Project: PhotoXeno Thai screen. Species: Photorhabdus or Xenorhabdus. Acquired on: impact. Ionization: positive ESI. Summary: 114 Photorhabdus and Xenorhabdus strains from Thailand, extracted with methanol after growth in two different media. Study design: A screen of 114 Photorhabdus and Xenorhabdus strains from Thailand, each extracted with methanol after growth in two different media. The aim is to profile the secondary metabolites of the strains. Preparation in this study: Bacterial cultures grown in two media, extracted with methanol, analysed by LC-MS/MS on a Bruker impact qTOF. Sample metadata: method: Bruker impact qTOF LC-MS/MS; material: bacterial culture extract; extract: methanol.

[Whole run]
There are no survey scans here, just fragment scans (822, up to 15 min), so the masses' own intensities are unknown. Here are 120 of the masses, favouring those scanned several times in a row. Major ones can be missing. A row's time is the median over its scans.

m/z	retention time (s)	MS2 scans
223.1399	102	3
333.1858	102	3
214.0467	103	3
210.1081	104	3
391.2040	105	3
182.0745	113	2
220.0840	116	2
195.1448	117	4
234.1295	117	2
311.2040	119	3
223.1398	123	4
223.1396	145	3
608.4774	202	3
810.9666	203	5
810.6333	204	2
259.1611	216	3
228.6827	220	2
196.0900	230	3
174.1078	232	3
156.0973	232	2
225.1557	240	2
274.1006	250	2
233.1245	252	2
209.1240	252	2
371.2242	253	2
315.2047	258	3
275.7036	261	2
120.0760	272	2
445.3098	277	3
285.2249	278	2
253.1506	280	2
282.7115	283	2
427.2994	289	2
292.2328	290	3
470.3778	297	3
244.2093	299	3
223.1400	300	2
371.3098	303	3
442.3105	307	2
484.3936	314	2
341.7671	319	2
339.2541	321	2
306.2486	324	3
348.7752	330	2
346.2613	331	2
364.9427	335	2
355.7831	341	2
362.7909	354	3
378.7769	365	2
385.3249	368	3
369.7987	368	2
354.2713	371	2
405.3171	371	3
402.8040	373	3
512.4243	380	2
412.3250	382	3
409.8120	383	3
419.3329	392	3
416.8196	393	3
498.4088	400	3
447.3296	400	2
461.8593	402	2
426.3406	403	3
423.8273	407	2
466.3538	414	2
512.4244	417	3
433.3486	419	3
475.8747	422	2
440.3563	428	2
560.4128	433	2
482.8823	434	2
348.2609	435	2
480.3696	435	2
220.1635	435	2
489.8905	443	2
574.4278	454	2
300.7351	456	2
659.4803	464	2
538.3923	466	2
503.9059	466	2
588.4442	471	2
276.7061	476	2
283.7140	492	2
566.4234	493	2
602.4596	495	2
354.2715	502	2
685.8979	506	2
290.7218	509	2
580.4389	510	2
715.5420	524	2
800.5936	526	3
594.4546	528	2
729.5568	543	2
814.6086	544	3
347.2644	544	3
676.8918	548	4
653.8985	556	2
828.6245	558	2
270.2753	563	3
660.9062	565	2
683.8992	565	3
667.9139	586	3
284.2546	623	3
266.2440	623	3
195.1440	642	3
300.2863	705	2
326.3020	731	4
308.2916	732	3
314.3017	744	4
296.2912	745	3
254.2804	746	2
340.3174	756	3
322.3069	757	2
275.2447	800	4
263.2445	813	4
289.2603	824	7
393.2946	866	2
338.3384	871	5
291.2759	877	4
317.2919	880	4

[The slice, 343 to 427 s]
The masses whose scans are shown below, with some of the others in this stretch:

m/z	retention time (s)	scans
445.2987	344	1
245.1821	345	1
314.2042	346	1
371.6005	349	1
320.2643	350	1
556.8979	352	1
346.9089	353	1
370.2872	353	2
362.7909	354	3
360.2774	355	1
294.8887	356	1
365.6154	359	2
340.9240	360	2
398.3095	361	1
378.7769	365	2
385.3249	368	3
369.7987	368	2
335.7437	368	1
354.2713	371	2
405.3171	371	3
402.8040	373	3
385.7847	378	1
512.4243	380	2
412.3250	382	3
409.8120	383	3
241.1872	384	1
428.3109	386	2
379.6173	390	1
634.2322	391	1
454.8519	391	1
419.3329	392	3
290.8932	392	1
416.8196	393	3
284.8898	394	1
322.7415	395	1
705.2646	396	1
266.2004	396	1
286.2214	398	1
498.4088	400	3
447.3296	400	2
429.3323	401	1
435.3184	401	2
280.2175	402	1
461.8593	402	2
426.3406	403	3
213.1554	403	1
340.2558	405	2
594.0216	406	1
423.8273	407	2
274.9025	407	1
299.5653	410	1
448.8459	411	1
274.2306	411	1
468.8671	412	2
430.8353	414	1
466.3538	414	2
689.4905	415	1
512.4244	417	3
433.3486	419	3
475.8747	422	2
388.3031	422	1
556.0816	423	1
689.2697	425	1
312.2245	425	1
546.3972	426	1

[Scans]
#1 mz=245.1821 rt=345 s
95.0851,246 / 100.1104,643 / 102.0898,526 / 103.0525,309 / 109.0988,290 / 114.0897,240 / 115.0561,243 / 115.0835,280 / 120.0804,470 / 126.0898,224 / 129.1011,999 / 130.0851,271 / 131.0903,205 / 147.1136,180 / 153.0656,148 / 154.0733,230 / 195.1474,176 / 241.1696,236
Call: By mass alone: 100.1104 C6H14N+. Ranked ion formulas (unconfirmed): C12H25N2O3+ 0.11.

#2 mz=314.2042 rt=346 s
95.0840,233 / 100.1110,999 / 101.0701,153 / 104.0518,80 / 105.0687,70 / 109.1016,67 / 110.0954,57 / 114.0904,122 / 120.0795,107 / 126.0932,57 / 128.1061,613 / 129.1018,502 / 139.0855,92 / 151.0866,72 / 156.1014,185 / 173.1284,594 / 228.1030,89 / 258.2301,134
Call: By mass alone: 109.1016 C8H13+, 101.0701 C4H9N2O+, 100.1110 C6H14N+. Ranked ion formulas (unconfirmed): C15H28N3O4+ 0.23.

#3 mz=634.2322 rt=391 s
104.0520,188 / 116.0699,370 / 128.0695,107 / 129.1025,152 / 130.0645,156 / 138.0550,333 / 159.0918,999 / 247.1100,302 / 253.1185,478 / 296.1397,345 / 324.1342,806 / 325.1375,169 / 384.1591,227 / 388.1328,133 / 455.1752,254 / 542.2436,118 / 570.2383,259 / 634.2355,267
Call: By mass alone: 116.0699 C5H10NO2+.

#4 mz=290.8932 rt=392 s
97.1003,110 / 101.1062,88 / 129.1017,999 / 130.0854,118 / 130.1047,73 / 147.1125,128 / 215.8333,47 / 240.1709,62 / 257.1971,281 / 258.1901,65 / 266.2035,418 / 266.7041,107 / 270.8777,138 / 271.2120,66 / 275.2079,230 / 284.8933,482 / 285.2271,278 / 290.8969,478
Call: Unknown.

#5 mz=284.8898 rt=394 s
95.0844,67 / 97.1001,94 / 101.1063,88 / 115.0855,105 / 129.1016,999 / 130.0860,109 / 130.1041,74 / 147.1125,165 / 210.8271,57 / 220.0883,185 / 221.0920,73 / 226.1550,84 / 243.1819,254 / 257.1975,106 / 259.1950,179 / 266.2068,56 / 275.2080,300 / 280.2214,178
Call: Unassigned.

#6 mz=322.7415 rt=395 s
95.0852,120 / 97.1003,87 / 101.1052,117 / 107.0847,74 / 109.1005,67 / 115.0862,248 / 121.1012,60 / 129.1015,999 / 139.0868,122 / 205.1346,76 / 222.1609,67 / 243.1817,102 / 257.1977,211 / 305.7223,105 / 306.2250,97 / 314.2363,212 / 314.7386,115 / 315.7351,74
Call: By mass alone: 121.1012 C9H13+, 115.0862 C5H11N2O+, 101.1052 C5H13N2+, 97.1003 C7H13+.

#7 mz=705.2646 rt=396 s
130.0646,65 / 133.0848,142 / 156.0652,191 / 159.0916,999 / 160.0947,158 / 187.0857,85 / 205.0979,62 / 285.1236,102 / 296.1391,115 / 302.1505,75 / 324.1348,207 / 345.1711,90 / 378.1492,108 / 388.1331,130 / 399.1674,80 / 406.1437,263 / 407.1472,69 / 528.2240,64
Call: Likely formula C35H40N6O8S ([M+H]+, ion C35H41N6O8S+). A better scan would help confirm this.
Assigned peaks:
  m/z 130.0646 C9H8N+
  m/z 156.0652 C7H10NO3+
  m/z 159.0916 C10H11N2+
  m/z 187.0857 C11H11N2O+

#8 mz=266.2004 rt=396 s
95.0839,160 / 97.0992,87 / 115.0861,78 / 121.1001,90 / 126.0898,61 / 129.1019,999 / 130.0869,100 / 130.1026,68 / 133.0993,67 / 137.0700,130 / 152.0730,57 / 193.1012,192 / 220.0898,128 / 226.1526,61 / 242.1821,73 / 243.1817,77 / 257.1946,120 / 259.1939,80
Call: Not annotated.

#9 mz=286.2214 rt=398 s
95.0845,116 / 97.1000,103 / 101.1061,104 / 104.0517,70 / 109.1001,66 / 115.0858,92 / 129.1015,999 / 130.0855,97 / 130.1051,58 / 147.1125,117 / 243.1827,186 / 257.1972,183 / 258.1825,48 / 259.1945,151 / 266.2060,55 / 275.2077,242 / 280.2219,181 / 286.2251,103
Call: By mass alone: 115.0858 C5H11N2O+, 101.1061 C5H13N2+, 97.1000 C7H13+.

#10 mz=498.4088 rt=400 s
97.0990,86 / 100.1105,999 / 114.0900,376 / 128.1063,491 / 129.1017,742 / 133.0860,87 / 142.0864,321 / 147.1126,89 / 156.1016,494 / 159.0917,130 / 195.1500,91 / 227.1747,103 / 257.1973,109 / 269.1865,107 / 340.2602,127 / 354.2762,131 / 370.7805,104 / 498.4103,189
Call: By mass alone: 100.1105 C6H14N+, 97.0990 C7H13+.

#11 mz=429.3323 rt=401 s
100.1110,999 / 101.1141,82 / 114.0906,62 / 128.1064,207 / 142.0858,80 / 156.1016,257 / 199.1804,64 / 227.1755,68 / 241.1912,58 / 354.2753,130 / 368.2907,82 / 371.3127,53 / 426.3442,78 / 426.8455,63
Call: By mass alone: 100.1110 C6H14N+. Ranked ion formulas (unconfirmed): C23H45N2O5+ 0.11.

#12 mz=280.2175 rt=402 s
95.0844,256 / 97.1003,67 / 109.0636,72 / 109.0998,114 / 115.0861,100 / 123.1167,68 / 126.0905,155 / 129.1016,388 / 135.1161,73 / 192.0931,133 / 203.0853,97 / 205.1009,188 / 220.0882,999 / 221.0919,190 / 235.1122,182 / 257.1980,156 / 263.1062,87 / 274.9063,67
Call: Not annotated.

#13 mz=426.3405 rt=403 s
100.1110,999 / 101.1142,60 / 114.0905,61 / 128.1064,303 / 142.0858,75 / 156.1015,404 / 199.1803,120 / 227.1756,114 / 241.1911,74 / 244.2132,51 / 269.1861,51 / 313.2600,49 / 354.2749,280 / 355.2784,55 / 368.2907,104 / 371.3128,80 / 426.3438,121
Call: By mass alone: 100.1110 C6H14N+.

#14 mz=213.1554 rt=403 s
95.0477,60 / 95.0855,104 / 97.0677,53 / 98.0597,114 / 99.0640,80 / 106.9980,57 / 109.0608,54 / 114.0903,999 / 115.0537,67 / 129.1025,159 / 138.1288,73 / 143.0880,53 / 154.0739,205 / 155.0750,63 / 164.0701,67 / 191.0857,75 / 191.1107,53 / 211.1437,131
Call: By mass alone: 138.1288 C9H16N+.

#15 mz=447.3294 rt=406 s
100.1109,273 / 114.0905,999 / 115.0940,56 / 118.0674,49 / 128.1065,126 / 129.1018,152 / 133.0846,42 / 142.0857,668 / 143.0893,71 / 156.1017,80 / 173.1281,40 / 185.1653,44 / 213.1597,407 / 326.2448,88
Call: [M+H]+ of C25H42N4O3; a weak lead is CNC(C(=O)NC(C(=O)N(C)C(C(=O)NCCc1ccccc1)C(C)C)C(C)C)C(C)C or something close to it. A better scan would help confirm this.
Assigned peaks:
  m/z 100.1109 C6H14N+
  m/z 114.0905 C6H12NO+
  m/z 128.1065 C7H14NO+
  m/z 129.1018 C6H13N2O+
  m/z 142.0857 C7H12NO2+
  m/z 156.1017 C8H14NO2+
  m/z 173.1281 C8H17N2O2+
  m/z 185.1653 C10H21N2O+
  m/z 213.1597 C11H21N2O2+
Chance of each structure for C25H42N4O3 [M+H]+:
  0.36 CNC(C(=O)NC(C(=O)N(C)C(C(=O)NCCc1ccccc1)C(C)C)C(C)C)C(C)C
  0.04 CC(C)C(N)C(=O)N(C)C(C(=O)N(C)C(C(=O)NCCc1ccccc1)C(C)C)C(C)C (in silico)
  0.60 other

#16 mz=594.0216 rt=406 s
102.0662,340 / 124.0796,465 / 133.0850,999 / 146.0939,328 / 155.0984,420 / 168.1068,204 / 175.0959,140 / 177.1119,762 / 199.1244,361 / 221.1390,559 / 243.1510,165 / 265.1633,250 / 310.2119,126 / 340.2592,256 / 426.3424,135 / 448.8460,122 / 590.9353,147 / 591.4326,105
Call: Unassigned.

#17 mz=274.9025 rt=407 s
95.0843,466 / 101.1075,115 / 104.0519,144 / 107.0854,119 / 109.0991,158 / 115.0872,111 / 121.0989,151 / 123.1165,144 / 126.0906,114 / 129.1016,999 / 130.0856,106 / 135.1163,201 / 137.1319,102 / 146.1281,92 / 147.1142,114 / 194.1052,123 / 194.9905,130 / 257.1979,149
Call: No annotation.

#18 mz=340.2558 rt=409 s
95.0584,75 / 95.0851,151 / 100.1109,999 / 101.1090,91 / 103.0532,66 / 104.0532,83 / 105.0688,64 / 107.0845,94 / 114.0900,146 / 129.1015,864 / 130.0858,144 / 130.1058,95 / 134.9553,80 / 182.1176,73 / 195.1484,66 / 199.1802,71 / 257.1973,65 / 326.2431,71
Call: Best ion formula, uncertain: C18H34N3O3+. Another ion of the same compound would help confirm this.
Assigned peaks:
  m/z 95.0584 C5H7N2+
  m/z 95.0851 C7H11+
  m/z 100.1109 C6H14N+
  m/z 103.0532 C8H7+
  m/z 105.0688 C8H9+
  m/z 107.0845 C8H11+
  m/z 114.0900 C6H12NO+
  m/z 129.1015 C6H13N2O+
  m/z 130.0858 C6H12NO2+
  m/z 182.1176 C10H16NO2+
  m/z 195.1484 C11H19N2O+
  m/z 199.1802 C11H23N2O+
  m/z 326.2431 C17H32N3O3+ (CH2 lost)

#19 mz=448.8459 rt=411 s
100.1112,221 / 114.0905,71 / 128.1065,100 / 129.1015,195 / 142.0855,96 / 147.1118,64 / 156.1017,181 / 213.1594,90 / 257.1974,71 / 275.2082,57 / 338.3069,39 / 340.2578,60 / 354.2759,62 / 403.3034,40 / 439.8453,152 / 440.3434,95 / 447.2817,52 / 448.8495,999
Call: By mass alone: 100.1112 C6H14N+.

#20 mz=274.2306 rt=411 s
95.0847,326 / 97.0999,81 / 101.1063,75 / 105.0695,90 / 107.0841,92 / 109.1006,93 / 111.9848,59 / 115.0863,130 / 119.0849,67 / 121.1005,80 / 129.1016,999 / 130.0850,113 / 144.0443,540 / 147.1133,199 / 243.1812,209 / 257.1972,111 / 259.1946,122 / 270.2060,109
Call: By mass alone: 101.1063 C5H13N2+, 97.0999 C7H13+.

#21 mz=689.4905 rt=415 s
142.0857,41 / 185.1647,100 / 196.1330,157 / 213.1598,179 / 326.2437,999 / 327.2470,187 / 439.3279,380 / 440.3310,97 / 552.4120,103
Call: Likely formula C37H64N6O6 ([M+H]+, ion C37H65N6O6+).
Assigned peaks:
  m/z 142.0857 C7H12NO2+
  m/z 185.1647 C10H21N2O+
  m/z 196.1330 C11H18NO2+
  m/z 213.1598 C11H21N2O2+
Chance of each structure for C37H64N6O6 [M+H]+:
  0.08 CNC(C(=O)NC(C(=O)N(C)C(C(=O)N(C)C(C(=O)N(C)C(C(=O)NCCc1ccc(O)cc1)C(C)C)C(C)C)C(C)C)C(C)C)C(C)C
  0.07 CNC(C(=O)NC(C(=O)N(C)C(C(=O)N(C)C(C(=O)N(C)C(C(=O)NCC(O)c1ccccc1)C(C)C)C(C)C)C(C)C)C(C)C)C(C)C
  0.05 CNC(C(=O)NC(C(=O)N(C)C(C(=O)N(C)C(C(=O)N(C)C(C(=O)NCCc1ccccc1O)C(C)C)C(C)C)C(C)C)C(C)C)C(C)C (in silico)
  0.03 CNC(C(=O)NC(C(=O)N(C)C(C(=O)N(C)C(C(=O)N(C)C(C(=O)NCCc1cccc(O)c1)C(C)C)C(C)C)C(C)C)C(C)C)C(C)C (in silico)
  0.77 other

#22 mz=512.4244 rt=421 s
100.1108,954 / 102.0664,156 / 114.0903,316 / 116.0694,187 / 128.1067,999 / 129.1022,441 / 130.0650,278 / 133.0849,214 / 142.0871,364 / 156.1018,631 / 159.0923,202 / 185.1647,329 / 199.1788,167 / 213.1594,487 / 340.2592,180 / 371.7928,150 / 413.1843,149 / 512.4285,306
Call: By mass alone: 142.0871 C7H12NO2+, 116.0694 C5H10NO2+, 100.1108 C6H14N+.

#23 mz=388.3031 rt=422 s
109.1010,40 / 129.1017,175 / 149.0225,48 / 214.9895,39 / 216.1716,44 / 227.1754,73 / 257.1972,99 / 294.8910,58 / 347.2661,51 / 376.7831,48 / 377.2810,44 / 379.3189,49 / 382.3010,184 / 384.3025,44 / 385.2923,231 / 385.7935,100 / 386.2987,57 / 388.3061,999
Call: By mass alone: 109.1010 C8H13+.

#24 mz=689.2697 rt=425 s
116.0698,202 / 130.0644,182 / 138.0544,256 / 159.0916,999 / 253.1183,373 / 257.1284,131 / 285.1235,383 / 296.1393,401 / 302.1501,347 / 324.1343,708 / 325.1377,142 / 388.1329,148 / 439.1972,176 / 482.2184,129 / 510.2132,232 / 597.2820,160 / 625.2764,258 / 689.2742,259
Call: Best ion formula, uncertain: C35H41N6O7S+.
Assigned peaks:
  m/z 116.0698 C5H10NO2+
  m/z 130.0644 C9H8N+
  m/z 138.0544 C7H8NO2+
  m/z 159.0916 C10H11N2+
  m/z 689.2742 precursor

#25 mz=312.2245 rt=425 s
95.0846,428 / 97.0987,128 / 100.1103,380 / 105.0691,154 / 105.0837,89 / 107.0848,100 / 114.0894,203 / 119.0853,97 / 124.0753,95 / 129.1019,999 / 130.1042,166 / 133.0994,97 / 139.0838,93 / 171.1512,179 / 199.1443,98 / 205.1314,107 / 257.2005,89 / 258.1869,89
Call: By mass alone: 119.0853 C9H11+, 100.1103 C6H14N+, 97.0987 C7H13+. Ranked ion formulas (unconfirmed): C16H30N3O3+ 0.08.

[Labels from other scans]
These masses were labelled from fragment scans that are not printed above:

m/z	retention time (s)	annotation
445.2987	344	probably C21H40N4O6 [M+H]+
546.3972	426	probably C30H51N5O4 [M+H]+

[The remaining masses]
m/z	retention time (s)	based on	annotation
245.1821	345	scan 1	unknown
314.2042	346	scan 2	unknown
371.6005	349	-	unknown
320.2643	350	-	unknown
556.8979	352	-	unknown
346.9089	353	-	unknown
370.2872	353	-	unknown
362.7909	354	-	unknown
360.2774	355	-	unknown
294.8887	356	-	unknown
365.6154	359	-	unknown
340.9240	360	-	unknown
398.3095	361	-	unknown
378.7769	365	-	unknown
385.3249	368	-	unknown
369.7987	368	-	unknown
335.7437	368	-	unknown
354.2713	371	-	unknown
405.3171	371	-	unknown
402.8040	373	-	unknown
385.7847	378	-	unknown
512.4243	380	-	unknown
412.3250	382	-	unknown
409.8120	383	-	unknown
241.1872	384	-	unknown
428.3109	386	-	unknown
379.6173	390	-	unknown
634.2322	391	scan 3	unknown
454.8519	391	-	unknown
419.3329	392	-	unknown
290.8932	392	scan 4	unknown
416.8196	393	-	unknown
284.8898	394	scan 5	unknown
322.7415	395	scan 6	unknown
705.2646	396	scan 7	probably C35H40N6O8S [M+H]+
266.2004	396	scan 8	unknown
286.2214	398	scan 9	unknown
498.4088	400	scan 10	unknown
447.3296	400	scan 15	tentatively CNC(C(=O)NC(C(=O)N(C)C(C(=O)NCCc1ccccc1)C(C)C)C(C)C)C(C)C or an isomer, C25H42N4O3 [M+H]+
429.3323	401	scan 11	unknown
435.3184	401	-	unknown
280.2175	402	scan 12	unknown
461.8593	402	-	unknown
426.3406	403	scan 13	unknown
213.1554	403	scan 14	unknown
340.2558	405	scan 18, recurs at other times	tentatively C18H34N3O3+ (perhaps background, or a peak's tail)
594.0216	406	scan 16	unknown
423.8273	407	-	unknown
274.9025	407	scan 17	unknown
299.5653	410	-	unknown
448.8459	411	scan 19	unknown
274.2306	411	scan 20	unknown
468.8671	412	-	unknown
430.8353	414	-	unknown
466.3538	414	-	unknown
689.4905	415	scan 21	probably C37H64N6O6 [M+H]+
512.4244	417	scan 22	unknown
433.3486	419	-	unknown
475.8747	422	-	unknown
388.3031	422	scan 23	unknown
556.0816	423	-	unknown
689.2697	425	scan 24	tentatively C35H41N6O7S+
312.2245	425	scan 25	unknown